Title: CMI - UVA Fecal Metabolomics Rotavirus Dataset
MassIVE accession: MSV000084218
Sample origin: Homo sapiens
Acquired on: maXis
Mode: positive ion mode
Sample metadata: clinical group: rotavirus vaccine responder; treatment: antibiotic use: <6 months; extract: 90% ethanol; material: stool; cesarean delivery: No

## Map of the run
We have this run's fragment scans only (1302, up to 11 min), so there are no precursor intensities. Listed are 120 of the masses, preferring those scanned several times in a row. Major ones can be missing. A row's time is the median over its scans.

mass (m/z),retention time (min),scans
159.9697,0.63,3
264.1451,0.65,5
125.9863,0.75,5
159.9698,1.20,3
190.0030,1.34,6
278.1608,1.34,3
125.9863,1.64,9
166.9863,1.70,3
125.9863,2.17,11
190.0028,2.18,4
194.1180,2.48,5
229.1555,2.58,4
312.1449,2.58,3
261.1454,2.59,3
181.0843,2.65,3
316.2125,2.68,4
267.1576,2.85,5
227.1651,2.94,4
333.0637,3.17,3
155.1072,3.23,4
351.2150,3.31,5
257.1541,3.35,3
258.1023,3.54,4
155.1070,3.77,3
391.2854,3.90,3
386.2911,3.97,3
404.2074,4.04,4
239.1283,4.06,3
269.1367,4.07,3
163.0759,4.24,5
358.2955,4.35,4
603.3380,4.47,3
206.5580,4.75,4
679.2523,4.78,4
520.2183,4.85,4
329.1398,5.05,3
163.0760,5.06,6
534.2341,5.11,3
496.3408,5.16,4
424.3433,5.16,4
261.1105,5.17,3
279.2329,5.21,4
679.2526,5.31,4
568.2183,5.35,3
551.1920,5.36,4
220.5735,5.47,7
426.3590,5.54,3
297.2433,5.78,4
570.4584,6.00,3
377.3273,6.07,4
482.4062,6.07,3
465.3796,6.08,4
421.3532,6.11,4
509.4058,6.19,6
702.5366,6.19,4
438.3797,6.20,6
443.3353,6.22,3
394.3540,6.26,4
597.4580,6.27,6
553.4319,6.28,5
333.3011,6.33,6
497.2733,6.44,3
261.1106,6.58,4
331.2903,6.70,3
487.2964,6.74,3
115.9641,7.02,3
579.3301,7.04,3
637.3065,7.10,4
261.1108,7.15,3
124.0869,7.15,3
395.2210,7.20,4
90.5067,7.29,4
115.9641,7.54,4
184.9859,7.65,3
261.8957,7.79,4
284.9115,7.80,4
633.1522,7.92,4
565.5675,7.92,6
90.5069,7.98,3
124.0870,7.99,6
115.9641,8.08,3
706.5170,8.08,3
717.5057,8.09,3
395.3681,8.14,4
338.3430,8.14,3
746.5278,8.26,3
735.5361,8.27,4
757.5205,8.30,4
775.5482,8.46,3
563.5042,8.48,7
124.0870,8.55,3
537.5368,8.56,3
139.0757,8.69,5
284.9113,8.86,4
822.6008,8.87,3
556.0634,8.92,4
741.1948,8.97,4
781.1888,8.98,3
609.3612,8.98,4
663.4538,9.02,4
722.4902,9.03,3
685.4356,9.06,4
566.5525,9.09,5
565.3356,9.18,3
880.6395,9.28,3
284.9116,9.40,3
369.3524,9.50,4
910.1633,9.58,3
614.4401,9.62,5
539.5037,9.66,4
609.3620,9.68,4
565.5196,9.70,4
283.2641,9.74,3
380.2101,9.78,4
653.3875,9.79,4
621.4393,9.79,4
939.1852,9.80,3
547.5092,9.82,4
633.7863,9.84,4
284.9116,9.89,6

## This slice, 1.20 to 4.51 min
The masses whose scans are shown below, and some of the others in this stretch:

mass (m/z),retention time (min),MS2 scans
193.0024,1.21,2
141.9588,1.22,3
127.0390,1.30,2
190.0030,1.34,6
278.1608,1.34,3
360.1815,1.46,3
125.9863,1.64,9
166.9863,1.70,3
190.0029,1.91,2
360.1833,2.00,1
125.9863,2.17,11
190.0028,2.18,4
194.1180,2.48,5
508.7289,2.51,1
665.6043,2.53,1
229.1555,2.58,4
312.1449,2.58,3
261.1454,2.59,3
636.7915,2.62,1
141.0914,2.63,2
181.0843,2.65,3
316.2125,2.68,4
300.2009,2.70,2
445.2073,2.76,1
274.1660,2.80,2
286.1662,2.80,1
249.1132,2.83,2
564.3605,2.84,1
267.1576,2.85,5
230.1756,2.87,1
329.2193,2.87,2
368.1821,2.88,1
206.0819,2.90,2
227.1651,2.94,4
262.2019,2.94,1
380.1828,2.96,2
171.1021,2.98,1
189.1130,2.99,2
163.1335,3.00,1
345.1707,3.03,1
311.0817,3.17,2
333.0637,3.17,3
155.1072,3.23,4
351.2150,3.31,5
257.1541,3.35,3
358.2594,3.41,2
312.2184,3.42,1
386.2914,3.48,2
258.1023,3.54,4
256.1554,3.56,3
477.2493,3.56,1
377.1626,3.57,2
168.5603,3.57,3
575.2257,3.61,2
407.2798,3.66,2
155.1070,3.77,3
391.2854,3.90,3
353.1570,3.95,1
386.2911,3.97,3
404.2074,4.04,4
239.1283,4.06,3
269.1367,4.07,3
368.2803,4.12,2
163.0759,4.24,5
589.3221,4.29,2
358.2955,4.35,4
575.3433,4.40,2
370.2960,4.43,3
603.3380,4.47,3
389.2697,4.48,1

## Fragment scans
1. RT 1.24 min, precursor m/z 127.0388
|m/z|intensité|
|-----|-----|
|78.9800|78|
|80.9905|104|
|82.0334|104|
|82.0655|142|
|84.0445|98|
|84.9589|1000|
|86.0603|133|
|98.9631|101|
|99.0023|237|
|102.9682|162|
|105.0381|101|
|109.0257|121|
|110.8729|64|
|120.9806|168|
Likely inorganic or metal-containing ion. Estimated probability 0.80.

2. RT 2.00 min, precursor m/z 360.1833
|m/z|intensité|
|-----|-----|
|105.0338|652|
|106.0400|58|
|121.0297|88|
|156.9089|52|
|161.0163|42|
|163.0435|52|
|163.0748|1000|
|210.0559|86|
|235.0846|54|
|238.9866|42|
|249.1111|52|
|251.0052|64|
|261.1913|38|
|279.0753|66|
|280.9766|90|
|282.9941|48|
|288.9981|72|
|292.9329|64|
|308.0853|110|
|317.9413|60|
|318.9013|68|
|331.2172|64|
Ion formula C20H26NO5+; adduct and structure open. This scan alone may not settle the call. Estimated probability 0.94.
Annotated peaks:
- m/z 163.0748 C10H11O2+
- m/z 105.0338 C7H5O+

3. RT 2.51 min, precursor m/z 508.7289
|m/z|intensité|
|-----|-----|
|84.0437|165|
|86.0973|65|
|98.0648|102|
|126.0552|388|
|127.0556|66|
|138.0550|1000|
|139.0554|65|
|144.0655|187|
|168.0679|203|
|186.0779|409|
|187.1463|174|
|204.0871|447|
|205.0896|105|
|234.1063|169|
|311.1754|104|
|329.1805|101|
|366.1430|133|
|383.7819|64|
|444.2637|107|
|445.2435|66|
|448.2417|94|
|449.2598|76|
Low-mass fragments fit 144.0655 C6H10NO3+, 126.0552 C6H8NO2+, 86.0973 C5H12N+, 84.0437 C4H6NO+. Commonly read as 84.0437 (glutamate or glutamine fragment), though other structures fit.

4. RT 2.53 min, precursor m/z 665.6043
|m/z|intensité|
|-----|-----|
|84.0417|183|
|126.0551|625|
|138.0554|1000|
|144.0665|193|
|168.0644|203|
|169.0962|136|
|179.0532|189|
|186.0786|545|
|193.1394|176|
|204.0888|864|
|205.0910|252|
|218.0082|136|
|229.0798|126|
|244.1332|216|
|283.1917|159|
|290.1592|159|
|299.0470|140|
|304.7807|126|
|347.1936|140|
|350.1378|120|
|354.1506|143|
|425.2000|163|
Low-mass fragments fit 144.0665 C6H10NO3+, 138.0554 C7H8NO2+.

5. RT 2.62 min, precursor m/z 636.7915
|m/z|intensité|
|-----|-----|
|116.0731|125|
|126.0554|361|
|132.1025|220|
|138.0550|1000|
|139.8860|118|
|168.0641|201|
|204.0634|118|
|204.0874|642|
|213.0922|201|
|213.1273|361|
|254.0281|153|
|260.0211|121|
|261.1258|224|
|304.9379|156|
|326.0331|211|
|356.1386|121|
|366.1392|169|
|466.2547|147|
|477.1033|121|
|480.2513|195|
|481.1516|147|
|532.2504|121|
Low-mass fragments fit 132.1025 C6H14NO2+, 126.0554 C6H8NO2+.

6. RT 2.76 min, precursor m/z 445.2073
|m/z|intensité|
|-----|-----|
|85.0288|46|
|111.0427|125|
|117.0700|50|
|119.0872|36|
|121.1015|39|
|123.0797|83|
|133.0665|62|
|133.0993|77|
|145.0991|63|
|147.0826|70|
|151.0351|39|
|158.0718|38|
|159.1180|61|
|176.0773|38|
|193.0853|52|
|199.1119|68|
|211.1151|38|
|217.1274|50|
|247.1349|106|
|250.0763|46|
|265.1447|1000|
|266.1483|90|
Likely dihydrophaseic acid 4-O-glucoside, CC(C=CC1(O)C2(C)COC1(C)CC(OC1OC(CO)C(O)C(O)C1O)C2)=CC(=O)O or a close isomer (C21H32O10, [M+H]+). This scan alone may not settle the call. Estimated probability 0.78.
Annotated peaks:
- m/z 265.1447 C15H21O4+
- m/z 199.1119 C14H15O+
- m/z 193.0853 C11H13O3+
- m/z 159.1180 C12H15+
- m/z 123.0797 C8H11O+
- m/z 117.0700 C9H9+
- m/z 85.0288 C4H5O2+

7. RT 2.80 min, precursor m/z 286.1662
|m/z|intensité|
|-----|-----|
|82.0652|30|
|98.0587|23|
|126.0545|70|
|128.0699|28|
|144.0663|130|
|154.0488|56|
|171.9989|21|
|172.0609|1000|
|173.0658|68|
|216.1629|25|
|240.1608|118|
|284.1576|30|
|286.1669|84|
C14H24NO5+; most likely C14H23NO5 as [M+H]+. No structure assigned. Estimated probability 0.95. Likely class: Carboxylic acids and derivatives.
Annotated peaks:
- m/z 286.1669 precursor
- m/z 240.1608 C13H22NO3+ loss of CH2O2
- m/z 172.0609 C7H10NO4+
- m/z 144.0663 C6H10NO3+
- m/z 126.0545 C6H8NO2+

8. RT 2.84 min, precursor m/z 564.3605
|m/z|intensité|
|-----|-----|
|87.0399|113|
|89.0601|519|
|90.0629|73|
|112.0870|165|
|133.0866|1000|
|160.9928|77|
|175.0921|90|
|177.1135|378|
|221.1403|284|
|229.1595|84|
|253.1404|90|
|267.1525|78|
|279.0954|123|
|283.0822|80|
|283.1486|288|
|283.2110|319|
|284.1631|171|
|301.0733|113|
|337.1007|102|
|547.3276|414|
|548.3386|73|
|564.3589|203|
Ion formula C24H54NO13+; adduct and structure open. Estimated probability 0.96. Likely class: Organooxygen compounds.
Annotated peaks:
- m/z 564.3589 precursor
- m/z 284.1631 C15H24O5+•
- m/z 283.1486 C22H19+
- m/z 283.0822 C13H15O7+
- m/z 229.1595 C16H21O+
- m/z 221.1403 C13H19NO2+•
- m/z 133.0866 C6H13O3+
- m/z 89.0601 C4H9O2+

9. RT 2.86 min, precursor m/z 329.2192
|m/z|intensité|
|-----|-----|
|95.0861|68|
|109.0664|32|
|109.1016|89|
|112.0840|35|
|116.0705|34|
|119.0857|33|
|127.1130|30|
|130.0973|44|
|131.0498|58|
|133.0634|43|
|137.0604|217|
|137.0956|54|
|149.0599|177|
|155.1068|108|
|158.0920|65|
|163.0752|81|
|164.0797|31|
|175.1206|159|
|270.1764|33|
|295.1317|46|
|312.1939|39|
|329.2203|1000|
C15H29N4O4+; most likely C15H28N4O4 as [M+H]+. No structure assigned. Estimated probability 0.85. Likely class: Carboxylic acids and derivatives.
Annotated peaks:
- m/z 329.2203 precursor
- m/z 312.1939 C15H26N3O4+ loss of NH3
- m/z 163.0752 C10H11O2+
- m/z 158.0920 C6H12N3O2+
- m/z 155.1068 C9H15O2+
- m/z 149.0599 C9H9O2+
- m/z 137.0956 C9H13O+
- m/z 137.0604 C8H9O2+
- m/z 133.0634 C7H7N3+•
- m/z 131.0498 C9H7O+
- m/z 130.0973 C5H12N3O+
- m/z 119.0857 C9H11+
- m/z 116.0705 C5H10NO2+
- m/z 109.1016 C8H13+
- m/z 95.0861 C7H11+

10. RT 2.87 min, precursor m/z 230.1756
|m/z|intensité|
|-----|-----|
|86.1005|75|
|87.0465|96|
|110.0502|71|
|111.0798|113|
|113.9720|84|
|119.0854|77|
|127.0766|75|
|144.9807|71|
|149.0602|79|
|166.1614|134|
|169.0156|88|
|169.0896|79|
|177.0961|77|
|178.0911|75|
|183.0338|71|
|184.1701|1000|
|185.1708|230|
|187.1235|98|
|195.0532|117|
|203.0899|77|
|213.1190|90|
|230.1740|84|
Ion formula C12H24NO3+; adduct and structure open. Estimated probability 0.99. Likely class: Carboxylic acids and derivatives.
Annotated peaks:
- m/z 230.1740 precursor
- m/z 184.1701 C11H22NO+ loss of CH2O2
- m/z 119.0854 C9H11+
- m/z 111.0798 C7H11O+

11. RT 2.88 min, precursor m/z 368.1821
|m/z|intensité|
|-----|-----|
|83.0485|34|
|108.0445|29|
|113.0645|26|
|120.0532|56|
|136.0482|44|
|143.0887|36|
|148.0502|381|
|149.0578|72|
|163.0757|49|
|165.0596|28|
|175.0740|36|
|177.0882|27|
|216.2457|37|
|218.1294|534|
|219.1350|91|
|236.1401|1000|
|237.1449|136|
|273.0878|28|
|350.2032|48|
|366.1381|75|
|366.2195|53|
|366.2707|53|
C17H26N3O6+; most likely C17H25N3O6 as [M+H]+. No structure assigned. Estimated probability 0.92. Likely class: Pyrimidine nucleosides.
Annotated peaks:
- m/z 236.1401 C12H18N3O2+
- m/z 218.1294 C12H16N3O+
- m/z 163.0757 C10H11O2+
- m/z 148.0502 C7H6N3O+
Structure candidates for C17H25N3O6 [M+H]+, most likely first:
- CCCCCC(O)c1cnc2ccn(C3OC(CO)C(O)C3O)c(=O)n12 (in silico), p=0.15
- none of these, p=0.85

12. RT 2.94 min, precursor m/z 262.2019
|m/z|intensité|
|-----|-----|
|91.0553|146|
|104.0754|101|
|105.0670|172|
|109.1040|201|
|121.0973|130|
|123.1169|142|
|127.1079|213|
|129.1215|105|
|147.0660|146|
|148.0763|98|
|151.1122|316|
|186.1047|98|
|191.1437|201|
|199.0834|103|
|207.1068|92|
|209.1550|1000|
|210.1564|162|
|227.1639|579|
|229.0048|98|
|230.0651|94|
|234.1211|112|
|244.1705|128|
Ion formula C13H28NO4+; adduct and structure open. Estimated probability 0.98.
Annotated peaks:
- m/z 227.1639 C13H23O3+ loss of H2O + NH3
- m/z 209.1550 C13H21O2+ loss of 2 H2O + NH3
- m/z 191.1437 C13H19O+
- m/z 151.1122 C10H15O+
- m/z 147.0660 C6H11O4+
- m/z 123.1169 C9H15+
- m/z 91.0553 C7H7+

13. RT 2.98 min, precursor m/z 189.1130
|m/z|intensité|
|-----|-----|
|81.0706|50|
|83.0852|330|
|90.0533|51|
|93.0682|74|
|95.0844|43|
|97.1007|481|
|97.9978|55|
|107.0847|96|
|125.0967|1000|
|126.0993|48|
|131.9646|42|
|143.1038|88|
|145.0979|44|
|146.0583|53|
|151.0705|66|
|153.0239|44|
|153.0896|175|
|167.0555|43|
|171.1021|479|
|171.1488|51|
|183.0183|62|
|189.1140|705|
Losses from the precursor: H2O to 171.1021, CH2O2 + H2O to 125.0967. Candidate ion formulas, none certain: C9H17O4+ 0.95. If right, neutral C9H16O4, [M+H]+. Assuming C9H17O4+: fragments: 171.1021 C9H15O3+, 125.0967 C8H13O+, 97.1007 C7H13+, 83.0852 C6H11+, 81.0706 C6H9+. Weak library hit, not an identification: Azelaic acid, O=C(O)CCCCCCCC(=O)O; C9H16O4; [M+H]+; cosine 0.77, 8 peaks.

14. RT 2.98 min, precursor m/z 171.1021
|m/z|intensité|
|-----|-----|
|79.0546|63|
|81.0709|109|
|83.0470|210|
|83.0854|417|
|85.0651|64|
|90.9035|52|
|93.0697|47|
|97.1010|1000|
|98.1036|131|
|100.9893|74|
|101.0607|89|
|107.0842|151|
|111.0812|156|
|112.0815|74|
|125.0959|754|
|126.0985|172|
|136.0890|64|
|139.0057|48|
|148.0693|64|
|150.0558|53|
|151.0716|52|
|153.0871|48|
Ion formula C9H15O3+; adduct and structure open. Estimated probability 1.00.
Annotated peaks:
- m/z 125.0959 C8H13O+ loss of CH2O2
- m/z 111.0812 C7H11O+ loss of C2H4O2
- m/z 101.0607 C5H9O2+ loss of C4H6O
- m/z 97.1010 C7H13+ loss of C2H2O3
- m/z 93.0697 C7H9+ loss of C2H6O3
- m/z 85.0651 C5H9O+ loss of C4H6O2
- m/z 83.0854 C6H11+ loss of C3H4O3
- m/z 81.0709 C6H9+ loss of C3H6O3
- m/z 79.0546 C6H7+ loss of C3H8O3
Structure candidates for C9H14O3 [M+H]+, most likely first:
- 3-butyl-3-methyloxolane-2,5-dione, CCCCC1(C)CC(=O)OC1=O, p=0.06
- 4-butyloxane-2,6-dione, CCCCC1CC(=O)OC(=O)C1, p=0.04
- none of these, p=0.90

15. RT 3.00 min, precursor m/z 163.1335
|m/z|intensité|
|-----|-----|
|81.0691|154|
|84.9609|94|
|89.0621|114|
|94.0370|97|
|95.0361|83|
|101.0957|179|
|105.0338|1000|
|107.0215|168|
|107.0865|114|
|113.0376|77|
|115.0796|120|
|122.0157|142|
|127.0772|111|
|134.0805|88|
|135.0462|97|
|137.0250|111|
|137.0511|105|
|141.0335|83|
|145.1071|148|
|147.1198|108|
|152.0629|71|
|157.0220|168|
Best ion formula, uncertain: C8H19O3+. Much of the strong signal is not assigned to this ion.

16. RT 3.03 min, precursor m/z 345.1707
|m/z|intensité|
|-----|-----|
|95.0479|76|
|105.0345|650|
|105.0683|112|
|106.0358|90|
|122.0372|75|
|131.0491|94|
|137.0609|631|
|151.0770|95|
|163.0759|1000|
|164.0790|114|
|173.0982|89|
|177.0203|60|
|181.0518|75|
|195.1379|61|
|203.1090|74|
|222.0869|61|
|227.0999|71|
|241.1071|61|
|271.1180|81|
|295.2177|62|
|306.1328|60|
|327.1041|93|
Ion formula C20H25O5+; adduct and structure open. Estimated probability 1.00.
Annotated peaks:
- m/z 241.1071 C12H17O5+
- m/z 195.1379 C12H19O2+
- m/z 163.0759 C10H11O2+
- m/z 137.0609 C8H9O2+
- m/z 131.0491 C9H7O+
- m/z 105.0345 C7H5O+

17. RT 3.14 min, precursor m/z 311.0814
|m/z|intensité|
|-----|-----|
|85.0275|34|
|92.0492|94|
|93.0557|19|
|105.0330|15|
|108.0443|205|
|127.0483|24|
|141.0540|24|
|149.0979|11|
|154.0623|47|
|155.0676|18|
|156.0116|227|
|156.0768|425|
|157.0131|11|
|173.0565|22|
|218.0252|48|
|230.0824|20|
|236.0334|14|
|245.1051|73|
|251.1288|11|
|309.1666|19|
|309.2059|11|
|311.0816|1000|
Neutral formula C12H14N4O4S ([M+H]+); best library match Sulfadimethoxine, SMILES COc1cc(NS(=O)(=O)c2ccc(N)cc2)nc(OC)n1. Alternative with the same formula: Sulfadoxine (COc1ncnc(NS(=O)(=O)c2ccc(N)cc2)c1OC). Compound class: Benzene and substituted derivatives.
Annotated peaks:
- m/z 311.0816 precursor
- m/z 218.0252 C9H6N4OS+•
- m/z 173.0565 C6H9N2O4+
- m/z 156.0768 C6H10N3O2+
- m/z 156.0116 C6H6NO2S+
- m/z 141.0540 C7H9O3+
- m/z 108.0443 C6H6NO+
- m/z 93.0557 C3H9O3+
- m/z 92.0492 C6H6N+

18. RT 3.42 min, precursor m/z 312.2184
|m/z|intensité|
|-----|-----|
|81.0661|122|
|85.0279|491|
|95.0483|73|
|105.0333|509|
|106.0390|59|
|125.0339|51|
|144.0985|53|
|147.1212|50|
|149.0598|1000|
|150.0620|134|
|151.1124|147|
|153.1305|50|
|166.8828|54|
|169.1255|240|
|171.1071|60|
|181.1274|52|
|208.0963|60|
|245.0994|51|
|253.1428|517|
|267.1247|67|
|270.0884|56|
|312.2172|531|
Ion formula C17H30NO4+; adduct and structure open. Estimated probability 0.91.
Annotated peaks:
- m/z 312.2172 precursor
- m/z 253.1428 C14H21O4+ loss of C3H9N
- m/z 151.1124 C10H15O+
- m/z 149.0598 C9H9O2+
- m/z 105.0333 C7H5O+
- m/z 85.0279 C4H5O2+

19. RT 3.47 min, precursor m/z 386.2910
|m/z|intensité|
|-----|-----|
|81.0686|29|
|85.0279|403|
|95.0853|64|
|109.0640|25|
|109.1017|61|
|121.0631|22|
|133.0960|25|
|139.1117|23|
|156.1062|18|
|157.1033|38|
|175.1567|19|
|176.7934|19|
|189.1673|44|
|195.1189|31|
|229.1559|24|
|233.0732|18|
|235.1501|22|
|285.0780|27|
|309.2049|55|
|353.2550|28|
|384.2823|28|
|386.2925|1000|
Best ion formula, uncertain: C21H40NO5+. Estimated probability 0.83. Likely class: Fatty Acyls.
Annotated peaks:
- m/z 386.2925 precursor
- m/z 309.2049 C18H29O4+
- m/z 139.1117 C9H15O+
- m/z 109.1017 C8H13+
- m/z 109.0640 C7H9O+
- m/z 95.0853 C7H11+
- m/z 85.0279 C4H5O2+

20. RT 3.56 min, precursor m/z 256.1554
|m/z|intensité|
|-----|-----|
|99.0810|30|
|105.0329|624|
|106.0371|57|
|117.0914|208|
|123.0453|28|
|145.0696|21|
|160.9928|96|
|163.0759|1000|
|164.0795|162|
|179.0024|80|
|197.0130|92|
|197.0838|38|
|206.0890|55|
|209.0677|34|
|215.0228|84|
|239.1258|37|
C13H22NO4+; most likely C13H18O4 as [M+NH4]+. No structure assigned. Estimated probability 1.00. Likely class: Benzene and substituted derivatives.
Annotated peaks:
- m/z 163.0759 C10H11O2+
- m/z 117.0914 C6H13O2+
- m/z 105.0329 C7H5O+
Structure candidates for C13H18O4 [M+NH4]+, most likely first:
- 1-(2-hydroxypropoxy)propan-2-yl benzoate, CC(O)COCC(C)OC(=O)c1ccccc1, p=0.28
- 1-(1-hydroxypropan-2-yloxy)propan-2-yl benzoate, CC(CO)OCC(C)OC(=O)c1ccccc1, p=0.09
- 2-(2-hydroxypropoxy)propyl benzoate, CC(O)COC(C)COC(=O)c1ccccc1, p=0.07
- 2-(1-hydroxypropan-2-yloxy)propyl benzoate, CC(CO)OC(C)COC(=O)c1ccccc1, p=0.03
- none of these, p=0.53

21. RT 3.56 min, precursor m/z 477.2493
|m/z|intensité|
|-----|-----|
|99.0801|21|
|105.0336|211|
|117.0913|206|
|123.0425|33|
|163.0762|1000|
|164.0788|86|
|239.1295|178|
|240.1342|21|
Elutes with scan 20, and together they fit one molecule, C13H18O4, as [M+NH4]+ there and [2M+H]+ here. That would make the ion C26H37O8+.
Annotated peaks:
- m/z 239.1295 C13H19O4+
- m/z 163.0762 C10H11O2+
- m/z 117.0913 C6H13O2+
- m/z 105.0336 C7H5O+

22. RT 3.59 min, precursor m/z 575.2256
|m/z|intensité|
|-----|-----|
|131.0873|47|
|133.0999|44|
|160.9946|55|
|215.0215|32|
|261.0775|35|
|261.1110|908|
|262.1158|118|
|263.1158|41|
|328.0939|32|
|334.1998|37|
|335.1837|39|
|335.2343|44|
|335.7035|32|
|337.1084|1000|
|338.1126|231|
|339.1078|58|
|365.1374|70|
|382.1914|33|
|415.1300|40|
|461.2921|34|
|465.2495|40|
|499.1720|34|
Best ion formula, uncertain: C31H36NaO9+. Estimated probability 0.60.
Annotated peaks:
- m/z 339.1078 C16H19O8+
- m/z 337.1084 C20H17O5+
- m/z 261.1110 C13H18NaO4+

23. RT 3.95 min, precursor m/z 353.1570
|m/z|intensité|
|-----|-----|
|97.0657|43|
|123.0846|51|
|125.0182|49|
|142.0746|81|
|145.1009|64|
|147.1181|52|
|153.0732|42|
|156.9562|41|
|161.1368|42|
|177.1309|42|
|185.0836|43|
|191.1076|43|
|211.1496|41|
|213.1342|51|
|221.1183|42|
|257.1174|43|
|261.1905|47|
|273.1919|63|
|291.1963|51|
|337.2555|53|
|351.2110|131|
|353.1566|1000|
Low-mass fragments fit 145.1009 C11H13+, 97.0657 C6H9O+.

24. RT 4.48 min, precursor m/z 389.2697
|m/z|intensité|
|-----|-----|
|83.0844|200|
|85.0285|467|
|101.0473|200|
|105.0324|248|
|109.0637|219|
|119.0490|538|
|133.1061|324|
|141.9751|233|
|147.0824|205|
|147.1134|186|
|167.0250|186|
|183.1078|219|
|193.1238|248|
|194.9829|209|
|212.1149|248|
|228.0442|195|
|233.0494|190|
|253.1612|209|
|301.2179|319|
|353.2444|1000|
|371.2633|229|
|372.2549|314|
Best ion formula, uncertain: C24H37O4+. Much of the strong signal is not assigned to this ion.

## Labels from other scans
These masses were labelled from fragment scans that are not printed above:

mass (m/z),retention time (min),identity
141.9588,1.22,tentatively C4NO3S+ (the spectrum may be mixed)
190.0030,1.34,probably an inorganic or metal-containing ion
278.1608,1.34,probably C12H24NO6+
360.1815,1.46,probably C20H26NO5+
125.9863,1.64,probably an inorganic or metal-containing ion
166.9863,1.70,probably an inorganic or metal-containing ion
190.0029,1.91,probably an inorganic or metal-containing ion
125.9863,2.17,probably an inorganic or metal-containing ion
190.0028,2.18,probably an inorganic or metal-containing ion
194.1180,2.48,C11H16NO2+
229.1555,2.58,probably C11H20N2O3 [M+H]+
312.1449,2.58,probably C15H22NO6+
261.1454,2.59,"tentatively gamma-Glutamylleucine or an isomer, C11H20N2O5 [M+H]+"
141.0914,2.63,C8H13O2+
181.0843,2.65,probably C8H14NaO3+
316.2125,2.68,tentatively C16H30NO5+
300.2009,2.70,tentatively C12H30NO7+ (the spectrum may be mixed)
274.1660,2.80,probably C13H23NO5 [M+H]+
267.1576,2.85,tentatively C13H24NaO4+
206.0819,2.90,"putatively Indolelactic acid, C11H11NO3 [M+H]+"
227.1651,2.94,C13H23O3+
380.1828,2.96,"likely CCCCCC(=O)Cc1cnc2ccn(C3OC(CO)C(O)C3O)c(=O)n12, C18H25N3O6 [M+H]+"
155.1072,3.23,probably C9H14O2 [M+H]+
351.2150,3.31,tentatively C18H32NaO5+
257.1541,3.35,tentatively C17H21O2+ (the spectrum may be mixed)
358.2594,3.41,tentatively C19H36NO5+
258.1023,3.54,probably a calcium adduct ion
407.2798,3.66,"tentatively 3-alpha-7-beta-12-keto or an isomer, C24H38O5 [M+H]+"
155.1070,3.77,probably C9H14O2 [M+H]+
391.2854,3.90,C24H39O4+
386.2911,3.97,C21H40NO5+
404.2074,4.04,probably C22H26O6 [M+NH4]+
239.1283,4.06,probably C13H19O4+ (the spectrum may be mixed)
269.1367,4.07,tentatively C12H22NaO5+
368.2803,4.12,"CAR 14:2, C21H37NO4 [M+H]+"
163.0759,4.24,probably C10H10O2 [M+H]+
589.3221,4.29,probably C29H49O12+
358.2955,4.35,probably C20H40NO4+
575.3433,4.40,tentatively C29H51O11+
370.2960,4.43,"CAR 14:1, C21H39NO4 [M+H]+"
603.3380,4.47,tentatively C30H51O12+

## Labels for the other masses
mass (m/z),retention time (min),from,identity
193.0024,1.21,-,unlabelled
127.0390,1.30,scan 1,probably an inorganic or metal-containing ion
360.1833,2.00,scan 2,probably C20H26NO5+
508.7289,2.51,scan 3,unlabelled
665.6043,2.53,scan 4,unlabelled
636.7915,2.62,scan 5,unlabelled
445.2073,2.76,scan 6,"likely dihydrophaseic acid 4-O-glucoside or an isomer, C21H32O10 [M+H]+"
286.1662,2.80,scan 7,probably C14H23NO5 [M+H]+
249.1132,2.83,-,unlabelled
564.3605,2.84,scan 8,C24H54NO13+
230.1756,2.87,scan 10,C12H24NO3+
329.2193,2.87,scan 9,probably C15H28N4O4 [M+H]+
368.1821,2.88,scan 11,probably C17H25N3O6 [M+H]+
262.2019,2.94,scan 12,C13H28NO4+
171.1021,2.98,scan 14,C9H15O3+
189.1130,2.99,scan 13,unlabelled
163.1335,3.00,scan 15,tentatively C8H19O3+ (the spectrum may be mixed)
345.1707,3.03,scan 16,C20H25O5+
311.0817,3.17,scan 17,"putatively Sulfadimethoxine or an isomer, C12H14N4O4S [M+H]+, often an added standard"
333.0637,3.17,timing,"probably [M+Na]+ of the molecule that gives 311.0817 (putatively Sulfadimethoxine or an isomer), often an added standard"
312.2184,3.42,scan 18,C17H30NO4+
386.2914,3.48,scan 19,tentatively C21H40NO5+
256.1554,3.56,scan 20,probably C13H18O4 [M+NH4]+
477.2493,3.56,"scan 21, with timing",probably [2M+H]+ of the molecule that gives 256.1554 (C13H18O4)
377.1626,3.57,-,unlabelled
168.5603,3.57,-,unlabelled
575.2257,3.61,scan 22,tentatively C31H36NaO9+
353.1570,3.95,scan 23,unlabelled
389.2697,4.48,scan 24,tentatively C24H37O4+ (the spectrum may be mixed)

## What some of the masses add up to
- At 3.17 min, 2 masses probably come from one molecule, putatively Sulfadimethoxine or an isomer (C12H14N4O4S), often an added standard: 311.0817 [M+H]+ and 333.0637 [M+Na]+.
- At 3.56 min, 2 masses probably come from one molecule, C13H18O4: 256.1554 [M+NH4]+ and 477.2493 [2M+H]+.